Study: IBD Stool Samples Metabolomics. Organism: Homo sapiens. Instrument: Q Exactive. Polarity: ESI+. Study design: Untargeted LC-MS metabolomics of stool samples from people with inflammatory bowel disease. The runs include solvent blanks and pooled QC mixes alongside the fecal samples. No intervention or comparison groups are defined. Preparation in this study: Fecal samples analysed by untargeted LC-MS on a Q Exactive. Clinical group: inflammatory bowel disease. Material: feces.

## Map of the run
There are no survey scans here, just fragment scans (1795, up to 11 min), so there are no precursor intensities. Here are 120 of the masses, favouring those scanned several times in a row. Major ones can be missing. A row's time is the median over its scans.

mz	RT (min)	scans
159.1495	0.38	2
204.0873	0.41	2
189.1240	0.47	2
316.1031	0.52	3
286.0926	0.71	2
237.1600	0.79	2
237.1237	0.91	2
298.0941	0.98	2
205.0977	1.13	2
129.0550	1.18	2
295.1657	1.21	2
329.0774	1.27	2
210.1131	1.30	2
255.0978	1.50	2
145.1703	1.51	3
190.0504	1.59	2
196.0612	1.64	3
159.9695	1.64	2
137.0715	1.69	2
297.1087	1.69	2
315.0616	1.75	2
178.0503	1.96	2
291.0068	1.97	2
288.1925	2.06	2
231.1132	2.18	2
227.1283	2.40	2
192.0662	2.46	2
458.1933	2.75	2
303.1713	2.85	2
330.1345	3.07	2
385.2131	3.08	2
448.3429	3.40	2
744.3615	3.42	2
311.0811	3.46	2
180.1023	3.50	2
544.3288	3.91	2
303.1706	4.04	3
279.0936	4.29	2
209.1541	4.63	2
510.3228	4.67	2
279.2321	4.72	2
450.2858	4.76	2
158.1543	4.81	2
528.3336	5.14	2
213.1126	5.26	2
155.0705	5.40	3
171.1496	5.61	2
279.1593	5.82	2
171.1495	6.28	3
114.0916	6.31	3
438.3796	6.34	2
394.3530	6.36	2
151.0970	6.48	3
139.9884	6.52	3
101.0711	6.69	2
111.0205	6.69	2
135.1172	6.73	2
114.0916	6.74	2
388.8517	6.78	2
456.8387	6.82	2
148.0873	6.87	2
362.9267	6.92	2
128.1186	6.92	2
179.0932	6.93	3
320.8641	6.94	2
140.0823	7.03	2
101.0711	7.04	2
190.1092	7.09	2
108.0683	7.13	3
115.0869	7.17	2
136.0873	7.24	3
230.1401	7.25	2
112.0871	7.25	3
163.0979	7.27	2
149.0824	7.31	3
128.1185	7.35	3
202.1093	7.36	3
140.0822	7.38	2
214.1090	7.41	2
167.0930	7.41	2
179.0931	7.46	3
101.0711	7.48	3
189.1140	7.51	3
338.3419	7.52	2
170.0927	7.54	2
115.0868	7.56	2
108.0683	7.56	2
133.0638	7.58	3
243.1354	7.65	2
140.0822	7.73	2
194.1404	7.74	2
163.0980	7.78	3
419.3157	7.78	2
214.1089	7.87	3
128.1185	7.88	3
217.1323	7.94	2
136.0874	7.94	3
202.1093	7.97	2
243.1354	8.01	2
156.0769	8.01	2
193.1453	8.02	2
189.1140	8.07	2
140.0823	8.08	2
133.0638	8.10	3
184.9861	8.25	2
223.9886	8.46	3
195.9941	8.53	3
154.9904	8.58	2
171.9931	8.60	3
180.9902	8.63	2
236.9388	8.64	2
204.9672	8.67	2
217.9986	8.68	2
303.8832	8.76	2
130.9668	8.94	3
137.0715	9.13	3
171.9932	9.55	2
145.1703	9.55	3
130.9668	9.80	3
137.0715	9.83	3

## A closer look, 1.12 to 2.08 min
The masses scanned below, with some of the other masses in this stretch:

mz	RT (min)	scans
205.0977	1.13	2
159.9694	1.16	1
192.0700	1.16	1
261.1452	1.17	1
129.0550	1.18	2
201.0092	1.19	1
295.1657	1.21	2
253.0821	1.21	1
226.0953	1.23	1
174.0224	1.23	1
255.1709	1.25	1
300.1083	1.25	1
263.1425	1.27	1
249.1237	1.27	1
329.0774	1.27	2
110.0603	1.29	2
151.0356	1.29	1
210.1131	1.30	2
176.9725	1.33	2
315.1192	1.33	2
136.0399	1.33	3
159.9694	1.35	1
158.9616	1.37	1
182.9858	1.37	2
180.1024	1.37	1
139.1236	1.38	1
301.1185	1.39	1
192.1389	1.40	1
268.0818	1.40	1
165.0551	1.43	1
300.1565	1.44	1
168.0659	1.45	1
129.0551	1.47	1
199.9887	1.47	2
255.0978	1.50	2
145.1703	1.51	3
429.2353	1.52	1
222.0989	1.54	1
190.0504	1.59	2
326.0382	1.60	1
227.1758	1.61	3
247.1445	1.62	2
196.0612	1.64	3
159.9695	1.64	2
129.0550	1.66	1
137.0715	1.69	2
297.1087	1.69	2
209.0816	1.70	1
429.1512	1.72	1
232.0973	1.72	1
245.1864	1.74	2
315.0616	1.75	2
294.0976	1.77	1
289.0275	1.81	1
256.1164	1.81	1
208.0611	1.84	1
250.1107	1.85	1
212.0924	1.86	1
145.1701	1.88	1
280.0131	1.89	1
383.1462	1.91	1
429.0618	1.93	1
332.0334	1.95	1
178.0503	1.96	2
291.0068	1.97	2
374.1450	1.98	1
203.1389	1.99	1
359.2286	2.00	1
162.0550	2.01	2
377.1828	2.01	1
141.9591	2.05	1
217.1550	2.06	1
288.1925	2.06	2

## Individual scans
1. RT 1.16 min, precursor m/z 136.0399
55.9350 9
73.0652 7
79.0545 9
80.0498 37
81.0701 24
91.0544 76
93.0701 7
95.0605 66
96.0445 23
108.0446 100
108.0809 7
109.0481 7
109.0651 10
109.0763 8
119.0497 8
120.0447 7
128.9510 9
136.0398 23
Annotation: Tentative composition C7H6NO2+.

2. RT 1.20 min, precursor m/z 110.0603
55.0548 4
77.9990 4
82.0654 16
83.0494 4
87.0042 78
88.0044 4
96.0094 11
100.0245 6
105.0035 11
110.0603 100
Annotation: The ion is C6H8NO+. A better scan would help confirm this.

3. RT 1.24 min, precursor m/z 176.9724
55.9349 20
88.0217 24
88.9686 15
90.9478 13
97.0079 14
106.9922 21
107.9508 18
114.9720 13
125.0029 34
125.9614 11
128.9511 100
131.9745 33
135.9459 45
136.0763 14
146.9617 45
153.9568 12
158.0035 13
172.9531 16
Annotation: Reads as inorganic or metal-containing ion.

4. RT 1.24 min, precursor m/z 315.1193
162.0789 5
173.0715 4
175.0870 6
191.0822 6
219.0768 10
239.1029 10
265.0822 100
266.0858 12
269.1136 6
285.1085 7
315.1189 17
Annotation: C13H19N2O7+; most likely C13H18N2O7 as [M+H]+. No structure assigned. Likely class: Carboxylic acids and derivatives.
Peak assignments: 173.0715 C10H9N2O+; 175.0870 C10H11N2O+ loss of C3H8O6; 191.0822 C10H11N2O2+ loss of C3H8O5; 219.0768 C11H11N2O3+; 239.1029 C11H15N2O4+ loss of C2H4O3; 265.0822 C12H13N2O5+; 269.1136 C12H17N2O5+ loss of CH2O2; 285.1085 C12H17N2O6+ loss of CH2O; 315.1189 C13H19N2O7+ precursor
Possible structures for C13H18N2O7 [M+H]+ (probability): COC1=C(NC(CO)C(=O)O)C=C(CO)CC1=NCC(=O)O (in silico): 11%; none of these: 89%

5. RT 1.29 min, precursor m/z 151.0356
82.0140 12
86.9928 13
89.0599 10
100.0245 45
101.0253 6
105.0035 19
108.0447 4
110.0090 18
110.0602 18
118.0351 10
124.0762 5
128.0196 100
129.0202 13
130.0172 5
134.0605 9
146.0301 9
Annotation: Probably not a sample metabolite as such: magnesium adduct ion, MgC5H7N2O2+.

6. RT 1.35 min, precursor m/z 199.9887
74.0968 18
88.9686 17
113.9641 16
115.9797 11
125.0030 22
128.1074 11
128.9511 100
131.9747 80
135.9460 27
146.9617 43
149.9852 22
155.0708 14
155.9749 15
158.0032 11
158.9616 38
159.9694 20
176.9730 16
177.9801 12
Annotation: Reads as inorganic or metal-containing ion.

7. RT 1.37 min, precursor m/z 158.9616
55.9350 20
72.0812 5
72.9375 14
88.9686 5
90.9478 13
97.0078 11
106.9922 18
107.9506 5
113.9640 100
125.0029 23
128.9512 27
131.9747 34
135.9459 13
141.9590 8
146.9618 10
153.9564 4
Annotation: Reads as salt cluster ion.

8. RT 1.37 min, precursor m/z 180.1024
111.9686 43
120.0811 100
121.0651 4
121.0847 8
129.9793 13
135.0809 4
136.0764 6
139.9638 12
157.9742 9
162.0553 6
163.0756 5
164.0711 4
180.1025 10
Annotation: [M+H]+ of C10H13NO2; probably Methyl l-phenylalaninate, COC(=O)C(N)Cc1ccccc1 or a near isomer. Likely class: Carboxylic acids and derivatives.
Peak assignments: 120.0811 C8H10N+ loss of C2H4O2; 121.0651 C8H9O+ loss of C2H5NO; 135.0809 C9H11O+ loss of CH3NO; 136.0764 C8H10NO+ loss of C2H4O; 163.0756 C10H11O2+ loss of NH3; 164.0711 C9H10NO2+ loss of CH4; 180.1025 C10H14NO2+ precursor
Possible structures for C10H13NO2 [M+H]+ (probability): Methyl l-phenylalaninate, COC(=O)C(N)Cc1ccccc1: 48%; none of these: 52%

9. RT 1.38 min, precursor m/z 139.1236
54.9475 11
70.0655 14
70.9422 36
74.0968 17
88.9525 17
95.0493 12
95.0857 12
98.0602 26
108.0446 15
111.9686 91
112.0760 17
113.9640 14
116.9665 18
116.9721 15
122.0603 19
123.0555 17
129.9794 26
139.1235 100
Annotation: Tentative composition C8H15N2+. May be an in-source fragment. Much of the strong signal is not assigned to this ion.

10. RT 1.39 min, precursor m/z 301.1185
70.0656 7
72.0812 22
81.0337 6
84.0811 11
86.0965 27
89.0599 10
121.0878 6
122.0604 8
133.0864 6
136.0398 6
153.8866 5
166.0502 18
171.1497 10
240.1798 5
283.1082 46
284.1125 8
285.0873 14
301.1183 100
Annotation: Tentative composition C16H17N2O4+.
Peak assignments: 70.0656 C4H8N+; 72.0812 C4H10N+; 81.0337 C5H5O+; 84.0811 C5H10N+; 122.0604 C7H8NO+ loss of C9H9NO3; 136.0398 C7H6NO2+ loss of C9H11NO2; 166.0502 C8H8NO3+ loss of C8H9NO; 283.1082 C16H15N2O3+ loss of H2O; 285.0873 C15H13N2O4+ loss of CH4; 301.1183 C16H17N2O4+ precursor

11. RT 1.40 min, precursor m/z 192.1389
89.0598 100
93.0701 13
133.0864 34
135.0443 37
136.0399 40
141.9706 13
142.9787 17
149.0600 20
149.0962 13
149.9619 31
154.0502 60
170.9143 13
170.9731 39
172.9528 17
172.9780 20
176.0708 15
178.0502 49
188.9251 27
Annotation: The ion is C12H18NO+. A better scan would help confirm this. Much of the strong signal is not assigned to this ion.

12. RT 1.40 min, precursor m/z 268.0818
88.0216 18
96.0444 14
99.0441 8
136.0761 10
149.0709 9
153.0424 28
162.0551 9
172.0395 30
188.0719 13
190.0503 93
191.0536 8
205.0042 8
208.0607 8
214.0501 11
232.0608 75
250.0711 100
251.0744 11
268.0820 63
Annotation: C12H14NO6+; most likely C12H13NO6 as [M+H]+. No structure assigned.
Peak assignments: 96.0444 C5H6NO+ loss of C7H8O5; 99.0441 C5H7O2+ loss of C7H7NO4; 136.0761 C8H10NO+ loss of C4H4O5; 153.0424 C7H7NO3+•; 162.0551 C9H8NO2+ loss of C3H6O4; 172.0395 C10H6NO2+; 188.0719 C11H10NO2+ loss of CH4O4; 190.0503 C10H8NO3+ loss of C2H6O3; 208.0607 C10H10NO4+ loss of C2H4O2; 214.0501 C12H8NO3+ loss of 3 H2O; 232.0608 C12H10NO4+ loss of 2 H2O; 250.0711 C12H12NO5+ loss of H2O; 268.0820 C12H14NO6+ precursor

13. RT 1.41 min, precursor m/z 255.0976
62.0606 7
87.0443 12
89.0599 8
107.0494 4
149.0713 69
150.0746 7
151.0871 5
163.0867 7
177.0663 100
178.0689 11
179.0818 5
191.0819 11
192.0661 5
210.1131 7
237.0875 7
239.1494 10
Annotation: The ion is C11H15N2O5+.
Peak assignments: 62.0606 C2H8NO+ loss of C9H7NO4; 87.0443 C4H7O2+ loss of C7H8N2O3; 89.0599 C4H9O2+ loss of C7H6N2O3; 107.0494 C7H7O+ loss of C4H8N2O4; 149.0713 C8H9N2O+ loss of C3H6O4; 151.0871 C8H11N2O+ loss of C3H4O4; 163.0867 C9H11N2O+ loss of C2H4O4; 177.0663 C9H9N2O2+ loss of C2H6O3; 179.0818 C9H11N2O2+ loss of C2H4O3; 191.0819 C10H11N2O2+ loss of CH2O2 + H2O; 192.0661 C10H10NO3+ loss of CH5NO2; 237.0875 C11H13N2O4+ loss of H2O

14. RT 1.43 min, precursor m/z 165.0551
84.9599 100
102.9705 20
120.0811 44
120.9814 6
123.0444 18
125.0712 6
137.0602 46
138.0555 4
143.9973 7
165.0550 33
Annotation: Precursor loses CO to 137.0602, C2H2O to 123.0444. Small ions: 137.0602 C8H9O2+, 123.0444 C7H7O2+.

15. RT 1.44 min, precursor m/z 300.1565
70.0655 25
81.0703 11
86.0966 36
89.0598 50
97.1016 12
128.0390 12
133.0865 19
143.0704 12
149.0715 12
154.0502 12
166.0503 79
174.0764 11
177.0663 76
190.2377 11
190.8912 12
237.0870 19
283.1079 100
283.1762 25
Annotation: Small ions: 154.0502 C7H8NO3+, 143.0704 C7H11O3+, 133.0865 C6H13O3+, 97.1016 C7H13+, 89.0598 C4H9O2+, 86.0966 C5H12N+, 81.0703 C6H9+, 70.0655 C4H8N+.

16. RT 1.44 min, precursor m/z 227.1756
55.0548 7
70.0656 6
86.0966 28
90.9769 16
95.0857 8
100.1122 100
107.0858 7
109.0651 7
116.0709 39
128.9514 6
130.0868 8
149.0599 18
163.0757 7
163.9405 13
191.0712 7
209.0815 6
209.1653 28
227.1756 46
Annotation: C12H23N2O2+; most likely C12H22N2O2 as [M+H]+. No structure assigned.
Peak assignments: 55.0548 C4H7+ loss of C8H16N2O2; 70.0656 C4H8N+ loss of C8H15NO2; 86.0966 C5H12N+ loss of C7H11NO2; 95.0857 C7H11+ loss of C5H12N2O2; 100.1122 C6H14N+ loss of C6H9NO2; 107.0858 C8H11+ loss of C4H12N2O2; 109.0651 C7H9O+ loss of C5H14N2O; 116.0709 C5H10NO2+ loss of C7H13N; 130.0868 C6H12NO2+ loss of C6H11N; 209.1653 C12H21N2O+ loss of H2O; 227.1756 C12H23N2O2+ precursor
Possible structures for C12H22N2O2 [M+H]+ (probability): 1,8-diazacyclotetradecane-2,7-dione, O=C1CCCCC(=O)NCCCCCCN1: 6%; Cyclo(L-leucyl-leucyl), CC(C)CC1NC(=O)C(CC(C)C)NC1=O: 5%; none of these: 89%

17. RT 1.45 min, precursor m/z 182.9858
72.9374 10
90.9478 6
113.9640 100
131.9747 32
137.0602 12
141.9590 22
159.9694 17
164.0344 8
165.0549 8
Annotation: Reads as inorganic or metal-containing ion.

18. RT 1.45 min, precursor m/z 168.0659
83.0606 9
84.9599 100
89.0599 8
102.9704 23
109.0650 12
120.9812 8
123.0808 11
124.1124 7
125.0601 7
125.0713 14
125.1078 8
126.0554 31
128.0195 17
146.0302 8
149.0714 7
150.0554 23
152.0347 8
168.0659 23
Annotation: C8H10NO3+; most likely C8H9NO3 as [M+H]+. No structure assigned. Much of the strong signal is not assigned to this ion.

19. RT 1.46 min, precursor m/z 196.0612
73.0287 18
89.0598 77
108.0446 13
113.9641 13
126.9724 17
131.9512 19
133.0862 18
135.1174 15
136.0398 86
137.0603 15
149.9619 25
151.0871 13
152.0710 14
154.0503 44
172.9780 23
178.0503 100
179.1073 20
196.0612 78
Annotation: [M+H]+ of C9H9NO4, probably N-Acetyl Mesalazine, CC(=O)Nc1ccc(O)c(C(=O)O)c1.

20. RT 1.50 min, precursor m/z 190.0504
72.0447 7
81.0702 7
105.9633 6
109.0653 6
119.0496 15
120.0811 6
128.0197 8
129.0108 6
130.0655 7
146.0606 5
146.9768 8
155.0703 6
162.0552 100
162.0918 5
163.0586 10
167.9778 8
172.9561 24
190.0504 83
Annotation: [M+H]+ of C10H7NO3; best candidate, uncertain: Kynurenic acid, O=C(O)c1cc(=O)c2ccccc2[nH]1.
Peak assignments: 119.0496 C8H7O+ loss of C2HNO2; 146.0606 C9H8NO+ loss of CO2; 162.0552 C9H8NO2+ loss of CO; 190.0504 C10H8NO3+ precursor
Possible structures for C10H7NO3 [M+H]+ (probability): Kynurenic acid, O=C(O)c1cc(=O)c2ccccc2[nH]1: 56%; 2,8b-dihydro-1aH-oxireno[2,3-a][3]benzazepine-3,4-dione, O=C1NC2OC2c2ccccc2C1=O: 9%; oxepino[4,5-b]pyridine-3-carboxylic acid, O=C(O)c1cnc2c(c1)C=COC=C2: 4%; none of these: 31%

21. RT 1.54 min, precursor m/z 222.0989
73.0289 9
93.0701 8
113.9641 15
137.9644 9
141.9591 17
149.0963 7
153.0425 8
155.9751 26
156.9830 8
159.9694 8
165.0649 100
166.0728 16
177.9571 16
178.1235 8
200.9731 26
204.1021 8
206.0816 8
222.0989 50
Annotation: [M+H]+ of C9H11N5O2; a weak lead is Isosepiapterin, CCC(=O)C1=Nc2c([nH]c(N)nc2=O)NC1 or something close to it.
Peak assignments: 73.0289 C3H5O2+ loss of C6H7N5; 165.0649 C6H7N5O+•; 166.0728 C6H8N5O+ loss of C3H4O; 222.0989 C9H12N5O2+ precursor
Possible structures (probability): Isosepiapterin, CCC(=O)C1=Nc2c([nH]c(N)nc2=O)NC1 as [M+H]+: 37%; Dihydrobiopterin, CC(O)C(O)C1=Nc2c([nH]c(N)nc2=O)NC1 as [M+H-H2O]+: 5%; none of these: 58%

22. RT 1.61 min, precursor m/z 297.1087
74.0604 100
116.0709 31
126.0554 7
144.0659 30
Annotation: C13H17N2O6+; most likely C13H16N2O6 as [M+H]+. No structure assigned.
Peak assignments: 74.0604 C3H8NO+; 116.0709 C5H10NO2+ loss of C8H7NO4; 126.0554 C6H8NO2+ loss of C7H9NO4; 144.0659 C6H10NO3+ loss of C7H7NO3

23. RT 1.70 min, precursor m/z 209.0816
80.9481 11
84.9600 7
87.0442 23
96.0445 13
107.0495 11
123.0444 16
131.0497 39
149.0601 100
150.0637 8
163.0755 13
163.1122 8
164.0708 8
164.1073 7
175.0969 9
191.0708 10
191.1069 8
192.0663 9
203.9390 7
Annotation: The ion is C11H13O4+. A better scan would help confirm this.
Peak assignments: 87.0442 C4H7O2+ loss of C7H6O2; 107.0495 C7H7O+ loss of C4H6O3; 123.0444 C7H7O2+ loss of C4H6O2; 131.0497 C9H7O+ loss of C2H6O3; 149.0601 C9H9O2+ loss of C2H4O2; 163.0755 C10H11O2+ loss of CH2O2; 191.0708 C11H11O3+ loss of H2O

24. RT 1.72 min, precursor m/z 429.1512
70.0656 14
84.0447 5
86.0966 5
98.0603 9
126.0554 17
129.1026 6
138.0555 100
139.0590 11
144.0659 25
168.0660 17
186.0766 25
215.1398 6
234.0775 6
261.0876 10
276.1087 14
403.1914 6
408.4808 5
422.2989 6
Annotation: Tentative composition C18H25N2O10+.
Peak assignments: 70.0656 C4H8N+; 84.0447 C4H6NO+; 86.0966 C5H12N+; 98.0603 C5H8NO+; 126.0554 C6H8NO2+; 129.1026 C6H13N2O+; 138.0555 C7H8NO2+; 144.0659 C6H10NO3+; 168.0660 C8H10NO3+; 186.0766 C8H12NO4+; 215.1398 C10H19N2O3+; 234.0775 C12H12NO4+ loss of C6H13NO6; 261.0876 C13H13N2O4+ loss of C5H12O6; 276.1087 C11H18NO7+ loss of C7H7NO3

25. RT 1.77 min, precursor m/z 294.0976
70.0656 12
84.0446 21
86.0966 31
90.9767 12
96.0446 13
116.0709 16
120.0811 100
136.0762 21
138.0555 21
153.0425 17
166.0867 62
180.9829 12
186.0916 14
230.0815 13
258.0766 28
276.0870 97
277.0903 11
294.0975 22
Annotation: C14H16NO6+; most likely C14H15NO6 as [M+H]+. No structure assigned. Likely class: Carboxylic acids and derivatives.
Peak assignments: 70.0656 C4H8N+; 84.0446 C4H6NO+; 96.0446 C5H6NO+ loss of C9H10O5; 116.0709 C5H10NO2+ loss of C9H6O4; 120.0811 C8H10N+ loss of C6H6O6; 136.0762 C8H10NO+ loss of C6H6O5; 138.0555 C7H8NO2+ loss of C7H8O4; 153.0425 C7H7NO3+•; 166.0867 C9H12NO2+ loss of C5H4O4; 186.0916 C12H12NO+ loss of C2H4O5; 230.0815 C13H12NO3+ loss of CH2O2 + H2O; 258.0766 C14H12NO4+ loss of 2 H2O; 276.0870 C14H14NO5+ loss of H2O; 294.0975 C14H16NO6+ precursor

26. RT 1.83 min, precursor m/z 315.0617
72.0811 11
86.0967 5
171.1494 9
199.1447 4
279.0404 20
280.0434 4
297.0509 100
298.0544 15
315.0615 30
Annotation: C15H11N2O6+; most likely C15H10N2O6 as [M+H]+. No structure assigned.
Peak assignments: 297.0509 C15H9N2O5+ loss of H2O; 315.0615 C15H11N2O6+ precursor

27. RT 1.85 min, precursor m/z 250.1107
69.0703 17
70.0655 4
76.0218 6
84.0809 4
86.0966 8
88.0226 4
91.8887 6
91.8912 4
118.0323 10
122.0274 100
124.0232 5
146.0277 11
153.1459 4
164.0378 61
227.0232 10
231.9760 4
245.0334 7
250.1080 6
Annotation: C10H20NO4S+; most likely C10H19NO4S as [M+H]+. No structure assigned. Likely class: Carboxylic acids and derivatives.
Peak assignments: 69.0703 C5H9+ loss of C5H11NO4S; 70.0655 C4H8N+ loss of C6H12O4S; 76.0218 C2H6NS+ loss of C8H14O4; 84.0809 C5H10N+ loss of C5H10O4S; 86.0966 C5H12N+ loss of C5H8O4S; 88.0226 C3H6NS+ loss of C7H14O4; 118.0323 C4H8NOS+ loss of C6H12O3; 122.0274 C3H8NO2S+ loss of C7H12O2; 146.0277 C5H8NO2S+ loss of C5H12O2; 164.0378 C5H10NO3S+ loss of C5H10O
Possible structures for C10H19NO4S [M+H]+ (probability): N-acetylfelinine*, CC(=O)NC(CSC(C)(C)CCO)C(=O)O: 17%; CC(=O)NC(CSCCC(C)(C)O)C(=O)O: 4%; none of these: 79%

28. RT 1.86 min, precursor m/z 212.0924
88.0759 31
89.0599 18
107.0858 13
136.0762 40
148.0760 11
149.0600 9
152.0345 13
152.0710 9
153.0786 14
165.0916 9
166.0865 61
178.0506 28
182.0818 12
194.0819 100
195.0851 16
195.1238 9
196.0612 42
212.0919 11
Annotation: The ion is C10H14NO4+.
Peak assignments: 88.0759 C4H10NO+ loss of C6H4O3; 89.0599 C4H9O2+ loss of C6H5NO2; 107.0858 C8H11+ loss of C2H3NO4; 136.0762 C8H10NO+ loss of C2H4O3; 148.0760 C9H10NO+ loss of CH2O2 + H2O; 149.0600 C9H9O2+ loss of CH5NO2; 152.0345 C7H6NO3+ loss of C3H8O; 152.0710 C8H10NO2+ loss of C2H4O2; 153.0786 C8H11NO2+•; 166.0865 C9H12NO2+ loss of CH2O2; 178.0506 C9H8NO3+; 182.0818 C9H12NO3+ loss of CH2O; 194.0819 C10H12NO3+ loss of H2O; 196.0612 C9H10NO4+ loss of CH4; 212.0919 C10H14NO4+ precursor

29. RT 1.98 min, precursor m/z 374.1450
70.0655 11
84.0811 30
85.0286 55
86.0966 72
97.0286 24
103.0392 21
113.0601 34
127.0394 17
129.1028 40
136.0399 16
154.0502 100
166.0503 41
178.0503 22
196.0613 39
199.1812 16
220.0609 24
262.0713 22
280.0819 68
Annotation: C16H24NO9+; most likely C16H23NO9 as [M+H]+. No structure assigned.
Peak assignments: 70.0655 C4H8N+; 84.0811 C5H10N+; 85.0286 C4H5O2+; 86.0966 C5H12N+; 97.0286 C5H5O2+; 103.0392 C4H7O3+; 113.0601 C6H9O2+; 127.0394 C6H7O3+; 136.0399 C7H6NO2+; 154.0502 C7H8NO3+; 166.0503 C8H8NO3+; 178.0503 C9H8NO3+ loss of C7H16O6; 196.0613 C9H10NO4+ loss of C7H14O5; 262.0713 C13H12NO5+; 280.0819 C13H14NO6+

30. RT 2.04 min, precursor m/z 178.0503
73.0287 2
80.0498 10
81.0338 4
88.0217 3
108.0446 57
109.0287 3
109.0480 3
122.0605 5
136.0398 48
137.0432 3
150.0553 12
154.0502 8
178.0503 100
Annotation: Best structure, with high confidence: N-Acetyl Mesalazine, CC(=O)Nc1ccc(O)c(C(=O)O)c1 (C9H9NO4, [M+H-H2O]+). Likely class: Benzene and substituted derivatives.
Peak assignments: 73.0287 C3H5O2+ loss of C6H3NO; 80.0498 C5H6N+ loss of C4H2O3; 81.0338 C5H5O+ loss of C4H3NO2; 108.0446 C6H6NO+ loss of C3H2O2; 109.0287 C6H5O2+ loss of C3H3NO; 122.0605 C7H8NO+ loss of C2O2; 136.0398 C7H6NO2+ loss of C2H2O; 150.0553 C8H8NO2+ loss of CO; 178.0503 C9H8NO3+ precursor
Possible structures for C9H9NO4 [M+H-H2O]+ (probability): N-Acetyl Mesalazine, CC(=O)Nc1ccc(O)c(C(=O)O)c1: 91%; none of these: 9%

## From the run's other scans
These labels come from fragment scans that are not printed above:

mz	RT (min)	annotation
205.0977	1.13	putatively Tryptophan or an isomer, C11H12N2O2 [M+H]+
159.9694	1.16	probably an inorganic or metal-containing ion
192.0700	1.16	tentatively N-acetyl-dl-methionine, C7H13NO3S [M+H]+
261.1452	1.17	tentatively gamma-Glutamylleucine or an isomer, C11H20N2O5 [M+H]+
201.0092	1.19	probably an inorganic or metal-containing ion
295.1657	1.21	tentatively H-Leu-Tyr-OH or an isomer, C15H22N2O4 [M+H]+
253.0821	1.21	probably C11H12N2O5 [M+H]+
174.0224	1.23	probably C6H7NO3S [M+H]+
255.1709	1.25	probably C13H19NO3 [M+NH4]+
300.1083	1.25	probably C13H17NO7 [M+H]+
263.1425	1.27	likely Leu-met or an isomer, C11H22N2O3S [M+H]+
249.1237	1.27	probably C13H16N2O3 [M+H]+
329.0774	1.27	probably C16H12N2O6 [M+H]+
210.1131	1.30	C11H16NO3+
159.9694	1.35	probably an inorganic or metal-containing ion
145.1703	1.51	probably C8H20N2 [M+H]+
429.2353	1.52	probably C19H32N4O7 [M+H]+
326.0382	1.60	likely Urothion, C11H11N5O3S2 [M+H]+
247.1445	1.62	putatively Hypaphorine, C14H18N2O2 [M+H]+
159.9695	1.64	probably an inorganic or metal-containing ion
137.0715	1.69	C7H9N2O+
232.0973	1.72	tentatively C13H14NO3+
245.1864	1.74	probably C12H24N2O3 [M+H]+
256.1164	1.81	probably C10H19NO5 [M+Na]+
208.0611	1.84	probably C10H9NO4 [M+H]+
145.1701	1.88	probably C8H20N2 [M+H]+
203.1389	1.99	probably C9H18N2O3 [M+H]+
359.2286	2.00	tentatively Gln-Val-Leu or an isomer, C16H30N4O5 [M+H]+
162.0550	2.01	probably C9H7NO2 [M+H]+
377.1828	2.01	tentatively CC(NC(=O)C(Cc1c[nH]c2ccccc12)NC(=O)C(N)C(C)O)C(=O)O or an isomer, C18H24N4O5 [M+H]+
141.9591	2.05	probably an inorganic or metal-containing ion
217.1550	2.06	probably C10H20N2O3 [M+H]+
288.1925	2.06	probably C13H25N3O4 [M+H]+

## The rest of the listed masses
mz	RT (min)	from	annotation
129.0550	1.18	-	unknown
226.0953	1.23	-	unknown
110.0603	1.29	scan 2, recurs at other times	probably C6H8NO+ (perhaps background, or a peak's tail)
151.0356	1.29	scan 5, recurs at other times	probably a magnesium adduct ion (perhaps background, or a peak's tail)
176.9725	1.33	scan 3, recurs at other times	probably an inorganic or metal-containing ion (perhaps background, or a peak's tail)
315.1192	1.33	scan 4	probably C13H18N2O7 [M+H]+
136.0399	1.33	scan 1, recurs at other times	tentatively C7H6NO2+ (perhaps background, or a peak's tail)
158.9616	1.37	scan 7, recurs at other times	probably a salt cluster ion (perhaps background, or a peak's tail)
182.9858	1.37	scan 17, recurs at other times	probably an inorganic or metal-containing ion (perhaps background, or a peak's tail)
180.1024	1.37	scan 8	likely Methyl l-phenylalaninate or an isomer, C10H13NO2 [M+H]+
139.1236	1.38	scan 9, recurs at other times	tentatively C8H15N2+ (the spectrum may be mixed) (perhaps background, or a peak's tail)
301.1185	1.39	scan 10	tentatively C16H17N2O4+
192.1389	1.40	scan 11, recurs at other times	probably C12H18NO+ (the spectrum may be mixed) (perhaps background, or a peak's tail)
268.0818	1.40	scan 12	probably C12H13NO6 [M+H]+
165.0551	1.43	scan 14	unknown
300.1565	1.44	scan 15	unknown
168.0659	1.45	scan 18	probably C8H9NO3 [M+H]+ (the spectrum may be mixed)
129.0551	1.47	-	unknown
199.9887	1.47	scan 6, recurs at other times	probably an inorganic or metal-containing ion (perhaps background, or a peak's tail)
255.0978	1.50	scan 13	C11H15N2O5+
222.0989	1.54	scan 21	tentatively Isosepiapterin or an isomer, C9H11N5O2 [M+H]+
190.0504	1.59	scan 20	tentatively Kynurenic acid, C10H7NO3 [M+H]+
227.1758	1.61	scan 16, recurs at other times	probably C12H22N2O2 [M+H]+ (perhaps background, or a peak's tail)
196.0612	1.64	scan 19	likely N-Acetyl Mesalazine, C9H9NO4 [M+H]+
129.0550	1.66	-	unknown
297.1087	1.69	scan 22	probably C13H16N2O6 [M+H]+
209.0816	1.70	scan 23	probably C11H13O4+
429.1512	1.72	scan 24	tentatively C18H25N2O10+
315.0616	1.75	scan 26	probably C15H10N2O6 [M+H]+
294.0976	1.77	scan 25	probably C14H15NO6 [M+H]+
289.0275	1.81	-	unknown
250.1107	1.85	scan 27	probably C10H19NO4S [M+H]+
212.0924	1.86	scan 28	C10H14NO4+
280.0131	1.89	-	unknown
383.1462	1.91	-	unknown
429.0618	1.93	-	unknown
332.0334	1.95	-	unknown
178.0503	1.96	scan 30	N-Acetyl Mesalazine, C9H9NO4 [M+H-H2O]+
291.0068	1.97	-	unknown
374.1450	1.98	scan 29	probably C16H23NO9 [M+H]+